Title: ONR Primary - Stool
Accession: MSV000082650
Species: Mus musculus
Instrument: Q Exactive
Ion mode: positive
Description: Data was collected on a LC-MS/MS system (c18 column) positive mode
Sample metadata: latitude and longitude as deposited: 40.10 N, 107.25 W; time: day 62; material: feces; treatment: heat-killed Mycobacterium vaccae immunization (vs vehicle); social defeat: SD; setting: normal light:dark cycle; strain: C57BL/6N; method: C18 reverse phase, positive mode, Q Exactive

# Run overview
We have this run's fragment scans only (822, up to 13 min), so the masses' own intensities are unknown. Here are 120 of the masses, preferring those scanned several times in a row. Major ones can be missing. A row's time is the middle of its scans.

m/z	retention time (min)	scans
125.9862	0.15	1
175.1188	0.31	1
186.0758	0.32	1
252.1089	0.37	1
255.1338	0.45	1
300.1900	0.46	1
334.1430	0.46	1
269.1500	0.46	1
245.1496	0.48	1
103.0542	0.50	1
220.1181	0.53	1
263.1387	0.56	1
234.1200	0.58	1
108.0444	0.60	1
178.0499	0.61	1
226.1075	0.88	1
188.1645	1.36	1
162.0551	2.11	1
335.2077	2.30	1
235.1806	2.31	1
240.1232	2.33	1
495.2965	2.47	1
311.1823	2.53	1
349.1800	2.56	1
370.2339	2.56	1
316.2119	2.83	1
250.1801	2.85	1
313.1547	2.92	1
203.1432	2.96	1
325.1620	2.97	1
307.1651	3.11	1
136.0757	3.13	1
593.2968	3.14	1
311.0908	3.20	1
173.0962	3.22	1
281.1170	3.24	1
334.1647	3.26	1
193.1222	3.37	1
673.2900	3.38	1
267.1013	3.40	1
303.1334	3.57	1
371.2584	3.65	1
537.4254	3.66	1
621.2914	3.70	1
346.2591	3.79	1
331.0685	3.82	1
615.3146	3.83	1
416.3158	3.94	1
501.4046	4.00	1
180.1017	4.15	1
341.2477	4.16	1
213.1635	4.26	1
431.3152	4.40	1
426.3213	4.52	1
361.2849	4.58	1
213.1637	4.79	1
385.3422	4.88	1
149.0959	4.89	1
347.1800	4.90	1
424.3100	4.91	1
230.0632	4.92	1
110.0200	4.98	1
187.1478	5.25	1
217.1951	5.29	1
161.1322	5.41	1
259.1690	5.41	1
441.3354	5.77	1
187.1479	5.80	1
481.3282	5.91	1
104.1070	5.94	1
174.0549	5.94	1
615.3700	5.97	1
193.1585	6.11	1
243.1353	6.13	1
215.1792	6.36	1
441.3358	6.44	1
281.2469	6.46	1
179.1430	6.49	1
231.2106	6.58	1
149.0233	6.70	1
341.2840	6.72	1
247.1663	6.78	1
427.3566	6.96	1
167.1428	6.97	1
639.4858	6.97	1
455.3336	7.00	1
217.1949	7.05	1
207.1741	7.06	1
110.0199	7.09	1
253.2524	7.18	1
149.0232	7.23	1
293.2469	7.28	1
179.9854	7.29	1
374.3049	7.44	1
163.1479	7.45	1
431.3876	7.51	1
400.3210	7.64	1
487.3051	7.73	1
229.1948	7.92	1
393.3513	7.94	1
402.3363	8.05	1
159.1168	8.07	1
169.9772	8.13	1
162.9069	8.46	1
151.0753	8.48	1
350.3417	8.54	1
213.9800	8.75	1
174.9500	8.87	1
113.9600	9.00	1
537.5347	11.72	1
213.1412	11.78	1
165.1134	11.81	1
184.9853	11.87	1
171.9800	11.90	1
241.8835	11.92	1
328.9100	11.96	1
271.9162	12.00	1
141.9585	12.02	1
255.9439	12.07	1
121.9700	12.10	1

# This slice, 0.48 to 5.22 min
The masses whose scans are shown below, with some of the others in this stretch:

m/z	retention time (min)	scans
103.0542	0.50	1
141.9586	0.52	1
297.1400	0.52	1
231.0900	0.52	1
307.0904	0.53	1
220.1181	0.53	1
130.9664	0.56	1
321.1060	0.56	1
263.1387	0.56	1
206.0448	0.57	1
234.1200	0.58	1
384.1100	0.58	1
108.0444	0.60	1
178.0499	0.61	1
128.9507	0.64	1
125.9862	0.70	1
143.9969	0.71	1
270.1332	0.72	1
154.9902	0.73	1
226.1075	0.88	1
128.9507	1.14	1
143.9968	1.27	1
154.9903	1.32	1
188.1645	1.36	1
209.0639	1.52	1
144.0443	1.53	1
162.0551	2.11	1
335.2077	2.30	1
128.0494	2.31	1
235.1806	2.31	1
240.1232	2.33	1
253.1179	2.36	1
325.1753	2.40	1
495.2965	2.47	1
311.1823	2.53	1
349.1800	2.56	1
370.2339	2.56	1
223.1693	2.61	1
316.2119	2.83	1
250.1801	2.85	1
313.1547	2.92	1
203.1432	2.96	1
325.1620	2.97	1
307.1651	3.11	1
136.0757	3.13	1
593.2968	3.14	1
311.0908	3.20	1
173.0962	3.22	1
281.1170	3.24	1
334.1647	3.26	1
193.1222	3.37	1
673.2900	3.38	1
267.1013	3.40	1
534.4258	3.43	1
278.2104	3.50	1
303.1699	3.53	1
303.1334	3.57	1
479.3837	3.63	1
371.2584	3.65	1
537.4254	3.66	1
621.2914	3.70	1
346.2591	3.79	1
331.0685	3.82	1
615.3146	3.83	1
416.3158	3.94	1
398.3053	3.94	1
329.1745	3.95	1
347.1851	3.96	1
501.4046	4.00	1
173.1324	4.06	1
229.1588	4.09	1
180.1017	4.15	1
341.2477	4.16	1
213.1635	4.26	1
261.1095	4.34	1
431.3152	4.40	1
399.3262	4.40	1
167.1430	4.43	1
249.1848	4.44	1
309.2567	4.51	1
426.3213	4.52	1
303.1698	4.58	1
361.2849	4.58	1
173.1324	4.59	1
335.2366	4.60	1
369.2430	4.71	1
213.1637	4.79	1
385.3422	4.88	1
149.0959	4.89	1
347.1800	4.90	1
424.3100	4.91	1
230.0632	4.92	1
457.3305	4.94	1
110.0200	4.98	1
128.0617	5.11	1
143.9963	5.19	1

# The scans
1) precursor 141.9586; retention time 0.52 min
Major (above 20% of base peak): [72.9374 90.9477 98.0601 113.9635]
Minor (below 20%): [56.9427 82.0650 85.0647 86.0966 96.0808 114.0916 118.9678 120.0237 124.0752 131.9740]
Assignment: Reads as iron adduct ion (FeC3H4NO2+). (p = 0.90)

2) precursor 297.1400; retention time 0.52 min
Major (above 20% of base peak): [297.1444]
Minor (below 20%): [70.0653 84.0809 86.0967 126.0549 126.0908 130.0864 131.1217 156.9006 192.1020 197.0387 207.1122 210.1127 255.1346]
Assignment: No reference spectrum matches. Formula: undetermined. By mass alone: 130.0864 C6H12NO2+, 86.0967 C5H12N+, 84.0809 C5H10N+, 70.0653 C4H8N+.

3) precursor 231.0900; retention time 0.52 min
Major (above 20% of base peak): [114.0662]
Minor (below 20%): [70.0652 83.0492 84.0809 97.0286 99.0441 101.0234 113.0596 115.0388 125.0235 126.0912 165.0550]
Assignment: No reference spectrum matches. Formula: undetermined. By mass alone: 126.0912 C7H12NO+, 114.0662 C4H8N3O+, 113.0596 C6H9O2+, 99.0441 C5H7O2+.

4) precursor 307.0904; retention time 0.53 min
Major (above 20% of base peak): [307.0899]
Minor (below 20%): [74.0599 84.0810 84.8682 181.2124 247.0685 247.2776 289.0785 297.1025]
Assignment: Best ion formula, uncertain: C12H16N2NaO6+. This scan alone may not settle the call. (p = 0.69).
Peaks:
- 307.0899: C12H16N2NaO6+ precursor
- 289.0785: C12H14N2NaO5+
- 247.0685: C10H12N2NaO4+
- 84.0810: C5H10N+
- 74.0599: C3H8NO+

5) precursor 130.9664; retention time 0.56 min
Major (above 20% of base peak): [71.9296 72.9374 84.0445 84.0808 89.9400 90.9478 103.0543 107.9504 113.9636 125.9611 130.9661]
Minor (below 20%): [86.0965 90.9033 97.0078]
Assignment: Reads as iron adduct ion (FeC2H5NO2+). (p = 0.97)

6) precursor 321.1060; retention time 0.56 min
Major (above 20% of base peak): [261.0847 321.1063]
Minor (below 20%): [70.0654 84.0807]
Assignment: Best ion formula, uncertain: C13H18N2NaO6+. This scan alone may not settle the call. (p = 0.82).
Peaks:
- 321.1063: C13H18N2NaO6+ precursor
- 261.0847: C11H14N2NaO4+
- 84.0807: C5H10N+
- 70.0654: C4H8N+

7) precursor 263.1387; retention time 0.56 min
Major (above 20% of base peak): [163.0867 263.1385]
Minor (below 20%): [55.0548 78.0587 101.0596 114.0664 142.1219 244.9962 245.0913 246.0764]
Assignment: Best ion formula, uncertain: C14H19N2O3+. This ion alone may not settle the call. (p = 0.83).
Peaks:
- 263.1385: C14H19N2O3+ precursor
- 163.0867: C9H11N2O+
- 142.1219: C8H16NO+
- 101.0596: C5H9O2+
- 55.0548: C4H7+

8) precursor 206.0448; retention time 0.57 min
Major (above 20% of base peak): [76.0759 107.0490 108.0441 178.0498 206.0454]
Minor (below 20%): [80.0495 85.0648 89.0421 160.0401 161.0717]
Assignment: Best ion formula, uncertain: C10H8NO4+. (p = 0.88).
Peaks:
- 206.0454: C10H8NO4+ precursor
- 178.0498: C9H8NO3+
- 160.0401: C9H6NO2+
- 108.0441: C6H6NO+
- 107.0490: C7H7O+
Chance of each structure for C10H7NO4 [M+H]+:
- xanthurenic acid, O=C(O)c1cc(O)c2cccc(O)c2n1 41%
- none of these 59%

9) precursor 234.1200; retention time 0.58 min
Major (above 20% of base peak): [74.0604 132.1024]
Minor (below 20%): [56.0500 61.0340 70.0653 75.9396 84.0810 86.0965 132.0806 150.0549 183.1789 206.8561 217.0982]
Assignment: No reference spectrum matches. Formula: undetermined. By mass alone: 132.1024 C6H14NO2+, 86.0965 C5H12N+, 84.0810 C5H10N+, 74.0604 C3H8NO+, 70.0653 C4H8N+, 56.0500 C3H6N+.

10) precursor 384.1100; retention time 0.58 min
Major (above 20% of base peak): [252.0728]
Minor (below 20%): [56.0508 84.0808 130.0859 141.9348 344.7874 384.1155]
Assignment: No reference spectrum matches. Formula: undetermined. By mass alone: 130.0859 C6H12NO2+, 84.0808 C5H10N+.

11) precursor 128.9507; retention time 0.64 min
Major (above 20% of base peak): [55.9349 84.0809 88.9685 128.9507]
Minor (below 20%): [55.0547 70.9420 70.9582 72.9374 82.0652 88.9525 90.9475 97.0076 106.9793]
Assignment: Likely inorganic or metal-containing ion. (p = 0.80)

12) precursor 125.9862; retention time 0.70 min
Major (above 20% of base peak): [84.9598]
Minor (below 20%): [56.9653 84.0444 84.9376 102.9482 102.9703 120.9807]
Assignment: Reads as calcium adduct ion (CaC3H4NO2+). (p = 0.65)

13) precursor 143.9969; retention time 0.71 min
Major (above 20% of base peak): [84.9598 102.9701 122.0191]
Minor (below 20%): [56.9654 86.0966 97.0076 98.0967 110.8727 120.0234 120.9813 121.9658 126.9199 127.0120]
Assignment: Likely inorganic or metal-containing ion. This scan alone may not settle the call. (p = 0.78)

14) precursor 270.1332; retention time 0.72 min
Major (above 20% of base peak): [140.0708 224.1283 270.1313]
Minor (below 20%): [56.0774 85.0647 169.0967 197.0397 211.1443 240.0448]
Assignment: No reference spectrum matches. Formula: undetermined. Mass differences fit CH2O2 to 224.1283. By mass alone: 140.0708 C7H10NO2+, 85.0647 C5H9O+.

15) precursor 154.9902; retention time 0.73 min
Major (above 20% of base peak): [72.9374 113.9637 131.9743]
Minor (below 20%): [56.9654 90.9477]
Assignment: Likely inorganic or metal-containing ion. (p = 0.80)

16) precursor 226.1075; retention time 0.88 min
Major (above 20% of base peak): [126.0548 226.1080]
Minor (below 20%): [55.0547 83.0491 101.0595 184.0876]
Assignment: C11H16NO4+; most likely C11H15NO4 as [M+H]+. No structure assigned. This scan alone may not settle the call. (p = 0.83).
Peaks:
- 226.1080: C11H16NO4+ precursor
- 126.0548: C6H8NO2+
- 101.0595: C5H9O2+
- 83.0491: C5H7O+
- 55.0547: C4H7+
Chance of each structure for C11H15NO4 [M+H]+:
- 5-(3-hydroxy-2-methyl-4-oxo-1-pyridinyl)pentanoic acid, Cc1c(O)c(=O)ccn1CCCCC(=O)O 8%
- Cc1cc(O)cc(=O)n1CCCCC(=O)O (in silico) 4%
- none of these 88%

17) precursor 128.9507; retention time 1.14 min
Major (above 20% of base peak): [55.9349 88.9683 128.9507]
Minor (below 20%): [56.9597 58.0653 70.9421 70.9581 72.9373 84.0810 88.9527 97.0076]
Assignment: Likely inorganic or metal-containing ion. (p = 0.80)

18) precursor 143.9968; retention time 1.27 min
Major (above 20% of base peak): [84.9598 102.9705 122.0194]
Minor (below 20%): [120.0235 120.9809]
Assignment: Likely inorganic or metal-containing ion. This scan alone may not settle the call. (p = 0.78)

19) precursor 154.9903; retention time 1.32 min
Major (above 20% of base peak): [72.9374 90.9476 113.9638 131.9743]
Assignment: Likely inorganic or metal-containing ion. (p = 0.80)

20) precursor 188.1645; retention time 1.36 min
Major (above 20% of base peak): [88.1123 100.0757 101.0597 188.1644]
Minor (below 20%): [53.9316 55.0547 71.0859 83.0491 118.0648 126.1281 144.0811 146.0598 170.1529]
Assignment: C10H22NO2+; most likely C10H21NO2 as [M+H]+. No structure assigned. (p = 0.97).
Peaks:
- 188.1644: C10H22NO2+ precursor
- 126.1281: C8H16N+
- 101.0597: C5H9O2+
- 100.0757: C5H10NO+
- 88.1123: C5H14N+
- 83.0491: C5H7O+
- 71.0859: C5H11+
- 55.0547: C4H7+

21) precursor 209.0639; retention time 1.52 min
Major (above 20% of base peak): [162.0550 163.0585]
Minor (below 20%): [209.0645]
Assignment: The ion is C10H10NO4+. The selected precursor is its M+1 isotope peak.

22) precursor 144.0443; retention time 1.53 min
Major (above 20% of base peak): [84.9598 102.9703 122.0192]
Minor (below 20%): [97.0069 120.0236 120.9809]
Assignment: Best ion formula, uncertain: C9H6NO+. This scan alone may not settle the call. Some main peaks are unassigned, so the spectrum may be mixed.

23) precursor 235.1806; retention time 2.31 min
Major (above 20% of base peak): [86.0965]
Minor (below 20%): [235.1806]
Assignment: C14H23N2O+; most likely C14H22N2O as [M+H]+. No structure assigned. (p = 0.97).
Peaks:
- 235.1806: C14H23N2O+ precursor
- 86.0965: C5H12N+

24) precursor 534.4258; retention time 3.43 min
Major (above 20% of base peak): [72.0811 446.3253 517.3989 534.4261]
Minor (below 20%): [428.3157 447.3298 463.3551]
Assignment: The ion is C31H56N3O4+. (p = 1.00).
Peaks:
- 534.4261: C31H56N3O4+ precursor
- 517.3989: C31H53N2O4+
- 446.3253: C27H44NO4+
- 72.0811: C4H10N+

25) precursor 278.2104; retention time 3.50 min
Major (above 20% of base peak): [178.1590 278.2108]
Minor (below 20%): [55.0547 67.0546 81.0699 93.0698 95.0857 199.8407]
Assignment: The ion is C17H28NO2+. (p = 0.96).
Peaks:
- 278.2108: C17H28NO2+ precursor
- 178.1590: C12H20N+
- 95.0857: C7H11+
- 93.0698: C7H9+
- 81.0699: C6H9+
- 67.0546: C5H7+
- 55.0547: C4H7+
Chance of each structure for C17H27NO2 [M+H]+:
- CC(C)(C)OC(=O)N1C2C=C(CC3CCC3)CC1CC2 11%
- none of these 89%

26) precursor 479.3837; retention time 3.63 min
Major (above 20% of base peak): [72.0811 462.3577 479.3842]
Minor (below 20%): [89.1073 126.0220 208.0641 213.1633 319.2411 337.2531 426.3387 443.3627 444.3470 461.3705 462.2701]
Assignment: C28H51N2O4+; most likely C28H50N2O4 as [M+H]+. No structure assigned. (p = 0.93). Class: Steroids and steroid derivatives.
Peaks:
- 479.3842: C28H51N2O4+ precursor
- 462.3577: C28H48NO4+
- 444.3470: C28H46NO3+
- 443.3627: C28H47N2O2+
- 213.1633: C16H21+
- 89.1073: C4H13N2+
- 72.0811: C4H10N+
Chance of each structure for C28H50N2O4 [M+H]+:
- CC(CCC(=O)NCCCCN)C1CCC2C3C(O)C(O)C4CC(O)CCC4(C)C3CCC12C (in silico) 17%
- Putrescine-CA, CC(CCC(=O)NCCCCN)C1CCC2C3C(O)CC4CC(O)CCC4(C)C3CC(O)C12C 4%
- none of these 79%

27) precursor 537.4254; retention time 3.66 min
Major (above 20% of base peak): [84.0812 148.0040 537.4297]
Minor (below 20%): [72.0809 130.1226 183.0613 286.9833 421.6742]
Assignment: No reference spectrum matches. Formula: undetermined. By mass alone: 130.1226 C7H16NO+, 84.0812 C5H10N+, 72.0809 C4H10N+.

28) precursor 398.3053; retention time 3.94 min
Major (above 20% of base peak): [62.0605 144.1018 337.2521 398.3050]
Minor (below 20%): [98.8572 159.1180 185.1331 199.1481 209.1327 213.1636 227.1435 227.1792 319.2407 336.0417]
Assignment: The ion is C26H40NO2+. (p = 0.90).
Peaks:
- 398.3050: C26H40NO2+ precursor
- 337.2521: C24H33O+
- 227.1792: C17H23+
- 227.1435: C16H19O+
- 213.1636: C16H21+
- 209.1327: C16H17+
- 199.1481: C15H19+
- 185.1331: C14H17+
- 144.1018: C7H14NO2+
- 62.0605: C2H8NO+

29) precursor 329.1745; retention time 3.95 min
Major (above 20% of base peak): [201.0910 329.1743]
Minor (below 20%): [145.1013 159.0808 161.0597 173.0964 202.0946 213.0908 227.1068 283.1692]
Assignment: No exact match. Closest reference: 1,4a-dimethyl-9-oxo-7-propan-2-yl-3,4,10,10a-tetrahydro-2H-phenanthrene-1-carboxylic acid, CC(C)c1ccc2c(c1)C(=O)CC1C(C)(C(=O)O)CCCC21C ([M+H]+ 315.1955), shifted by +13.9793 (+O -H2). Likely C20H24O4, observed as [M+H]+. Probably CH2 oxidized to a carbonyl; the site is not known. Treat the relationship as a lead only.
Peaks:
- 329.1743: C20H25O4+ precursor
- 283.1692: C19H23O2+
- 227.1068: C15H15O2+
- 213.0908: C14H13O2+
- 201.0910: C13H13O2+
- 173.0964: C12H13O+
- 161.0597: C10H9O2+

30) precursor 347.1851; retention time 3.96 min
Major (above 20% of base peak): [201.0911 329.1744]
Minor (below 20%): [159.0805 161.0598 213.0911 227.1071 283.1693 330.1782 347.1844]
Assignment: The ion is C20H27O5+. (p = 1.00).
Peaks:
- 347.1844: C20H27O5+ precursor
- 329.1744: C20H25O4+
- 283.1693: C19H23O2+
- 227.1071: C15H15O2+
- 213.0911: C14H13O2+
- 201.0911: C13H13O2+
- 161.0598: C10H9O2+
- 159.0805: C11H11O+

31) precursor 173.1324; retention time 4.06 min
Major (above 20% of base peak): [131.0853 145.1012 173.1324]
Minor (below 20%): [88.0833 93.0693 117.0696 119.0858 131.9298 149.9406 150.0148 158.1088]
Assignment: The ion is C13H17+. (p = 1.00).
Peaks:
- 173.1324: C13H17+ precursor
- 158.1088: C12H14+•
- 145.1012: C11H13+
- 131.0853: C10H11+
- 119.0858: C9H11+
- 117.0696: C9H9+
- 93.0693: C7H9+

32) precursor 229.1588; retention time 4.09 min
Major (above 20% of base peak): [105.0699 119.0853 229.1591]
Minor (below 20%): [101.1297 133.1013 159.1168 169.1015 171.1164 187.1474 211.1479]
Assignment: The ion is C16H21O+. (p = 1.00).
Peaks:
- 229.1591: C16H21O+ precursor
- 211.1479: C16H19+
- 187.1474: C14H19+
- 171.1164: C13H15+
- 169.1015: C13H13+
- 159.1168: C12H15+
- 133.1013: C10H13+
- 119.0853: C9H11+
- 105.0699: C8H9+

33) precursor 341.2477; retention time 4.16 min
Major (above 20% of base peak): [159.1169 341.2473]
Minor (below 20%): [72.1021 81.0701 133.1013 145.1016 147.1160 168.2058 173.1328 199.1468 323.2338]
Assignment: The ion is C23H33O2+. (p = 0.92).
Peaks:
- 341.2473: C23H33O2+ precursor
- 173.1328: C13H17+
- 159.1169: C12H15+
- 147.1160: C11H15+
- 145.1016: C11H13+
- 133.1013: C10H13+
- 81.0701: C6H9+
Chance of each structure for C23H32O2 [M+H]+:
- C=C1CCOC12CCC1C3C(C)CC4=CC(=O)CCC4C3CCC12C 11%
- CCC=CCC(C)C=CC=CCC=CCC=CC=CC1CCC(=O)O1 8%
- C=C1CC(C)OC12CCC1C3CCC4=CC(=O)CCC4C3CCC12C 5%
- C#CC1(O)CCC2C3CCC4=CC(O)CCC4(C)C3C(=C)CC21CC 5%
- none of these 71%

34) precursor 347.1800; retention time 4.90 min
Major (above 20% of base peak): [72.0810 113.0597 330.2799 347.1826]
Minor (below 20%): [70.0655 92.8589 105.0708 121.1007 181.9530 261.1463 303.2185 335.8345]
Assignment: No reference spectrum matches. Formula: undetermined. By mass alone: 121.1007 C9H13+, 113.0597 C6H9O2+, 72.0810 C4H10N+, 70.0655 C4H8N+.

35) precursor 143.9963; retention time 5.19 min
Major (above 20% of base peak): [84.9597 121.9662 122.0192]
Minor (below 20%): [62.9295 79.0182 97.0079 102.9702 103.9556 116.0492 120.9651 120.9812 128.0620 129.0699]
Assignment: Likely inorganic or metal-containing ion. This scan alone may not settle the call. (p = 0.77)

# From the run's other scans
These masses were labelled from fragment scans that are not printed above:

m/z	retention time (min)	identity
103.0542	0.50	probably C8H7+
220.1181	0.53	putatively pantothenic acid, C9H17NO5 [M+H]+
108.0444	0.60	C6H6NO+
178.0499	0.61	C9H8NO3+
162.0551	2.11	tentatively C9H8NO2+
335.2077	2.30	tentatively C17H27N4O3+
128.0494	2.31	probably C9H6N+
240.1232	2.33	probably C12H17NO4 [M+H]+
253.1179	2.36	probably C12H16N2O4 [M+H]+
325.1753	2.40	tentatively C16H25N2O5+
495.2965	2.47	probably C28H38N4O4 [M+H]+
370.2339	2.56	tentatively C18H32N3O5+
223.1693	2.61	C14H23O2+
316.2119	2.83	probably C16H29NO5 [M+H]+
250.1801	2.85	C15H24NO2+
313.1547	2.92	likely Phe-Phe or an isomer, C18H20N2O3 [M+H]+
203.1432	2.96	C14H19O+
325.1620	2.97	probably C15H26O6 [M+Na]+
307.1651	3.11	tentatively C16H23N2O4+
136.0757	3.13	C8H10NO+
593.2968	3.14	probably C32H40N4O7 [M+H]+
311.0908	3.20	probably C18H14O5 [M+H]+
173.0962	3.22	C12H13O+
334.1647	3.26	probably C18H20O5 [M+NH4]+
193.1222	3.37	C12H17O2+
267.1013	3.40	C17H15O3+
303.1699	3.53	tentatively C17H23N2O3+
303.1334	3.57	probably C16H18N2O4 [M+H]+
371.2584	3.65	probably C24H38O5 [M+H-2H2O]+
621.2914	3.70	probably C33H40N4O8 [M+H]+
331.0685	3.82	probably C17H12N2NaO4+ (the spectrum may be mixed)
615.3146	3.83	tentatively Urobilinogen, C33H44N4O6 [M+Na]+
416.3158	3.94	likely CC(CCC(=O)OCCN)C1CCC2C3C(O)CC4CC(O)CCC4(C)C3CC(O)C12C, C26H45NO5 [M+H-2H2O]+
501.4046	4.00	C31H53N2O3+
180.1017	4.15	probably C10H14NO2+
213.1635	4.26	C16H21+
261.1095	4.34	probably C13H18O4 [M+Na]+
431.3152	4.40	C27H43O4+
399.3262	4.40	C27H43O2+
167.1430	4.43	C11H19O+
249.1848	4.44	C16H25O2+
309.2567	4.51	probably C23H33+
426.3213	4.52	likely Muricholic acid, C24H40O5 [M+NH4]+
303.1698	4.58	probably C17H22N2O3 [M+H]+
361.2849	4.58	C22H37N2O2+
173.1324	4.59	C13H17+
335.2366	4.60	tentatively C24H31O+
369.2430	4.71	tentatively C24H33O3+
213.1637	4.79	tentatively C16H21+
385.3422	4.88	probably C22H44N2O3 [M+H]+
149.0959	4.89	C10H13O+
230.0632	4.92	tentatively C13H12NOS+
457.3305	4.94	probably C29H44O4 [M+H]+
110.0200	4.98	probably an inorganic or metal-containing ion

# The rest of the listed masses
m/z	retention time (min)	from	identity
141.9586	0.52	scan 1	probably an iron adduct ion
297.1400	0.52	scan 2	unlabelled
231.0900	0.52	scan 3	unlabelled
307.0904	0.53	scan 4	tentatively C12H16N2NaO6+
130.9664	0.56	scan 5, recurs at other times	probably an iron adduct ion (perhaps background, or a peak's tail)
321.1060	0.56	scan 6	tentatively C13H18N2NaO6+
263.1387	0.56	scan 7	tentatively C14H19N2O3+
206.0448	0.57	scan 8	tentatively C10H8NO4+
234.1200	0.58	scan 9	unlabelled
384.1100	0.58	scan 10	unlabelled
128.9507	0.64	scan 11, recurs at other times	probably an inorganic or metal-containing ion (perhaps background, or a peak's tail)
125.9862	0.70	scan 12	probably a calcium adduct ion
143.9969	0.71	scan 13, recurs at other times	probably an inorganic or metal-containing ion (perhaps background, or a peak's tail)
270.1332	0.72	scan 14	unlabelled
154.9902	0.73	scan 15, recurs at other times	probably an inorganic or metal-containing ion (perhaps background, or a peak's tail)
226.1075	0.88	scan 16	probably C11H15NO4 [M+H]+
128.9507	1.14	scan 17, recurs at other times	probably an inorganic or metal-containing ion (perhaps background, or a peak's tail)
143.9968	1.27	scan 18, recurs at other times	probably an inorganic or metal-containing ion (perhaps background, or a peak's tail)
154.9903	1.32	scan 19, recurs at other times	probably an inorganic or metal-containing ion (perhaps background, or a peak's tail)
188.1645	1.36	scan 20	probably C10H21NO2 [M+H]+
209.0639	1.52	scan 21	perhaps an isotope peak of C10H10NO4+
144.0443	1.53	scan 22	tentatively C9H6NO+ (the spectrum may be mixed)
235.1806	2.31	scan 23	probably C14H22N2O [M+H]+
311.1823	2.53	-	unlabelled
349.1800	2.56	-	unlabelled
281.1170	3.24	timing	probably [M+H-2H2O]+ of the molecule that gives 334.1647 (C18H20O5)
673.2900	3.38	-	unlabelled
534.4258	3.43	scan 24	C31H56N3O4+
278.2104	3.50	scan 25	C17H28NO2+
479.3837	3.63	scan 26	probably C28H50N2O4 [M+H]+
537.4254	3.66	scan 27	unlabelled
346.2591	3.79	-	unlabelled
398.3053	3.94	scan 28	C26H40NO2+
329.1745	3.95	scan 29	probably C20H24O4 [M+H]+
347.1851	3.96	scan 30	C20H27O5+
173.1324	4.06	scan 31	C13H17+
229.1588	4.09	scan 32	C16H21O+
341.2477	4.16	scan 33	C23H33O2+
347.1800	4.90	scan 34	unlabelled
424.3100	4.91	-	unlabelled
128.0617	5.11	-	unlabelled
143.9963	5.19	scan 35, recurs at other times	probably an inorganic or metal-containing ion (perhaps background, or a peak's tail)

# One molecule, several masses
- At 3.26 min, 2 masses probably come from one molecule, C18H20O5: 334.1647 [M+NH4]+ and 281.1170 [M+H-2H2O]+.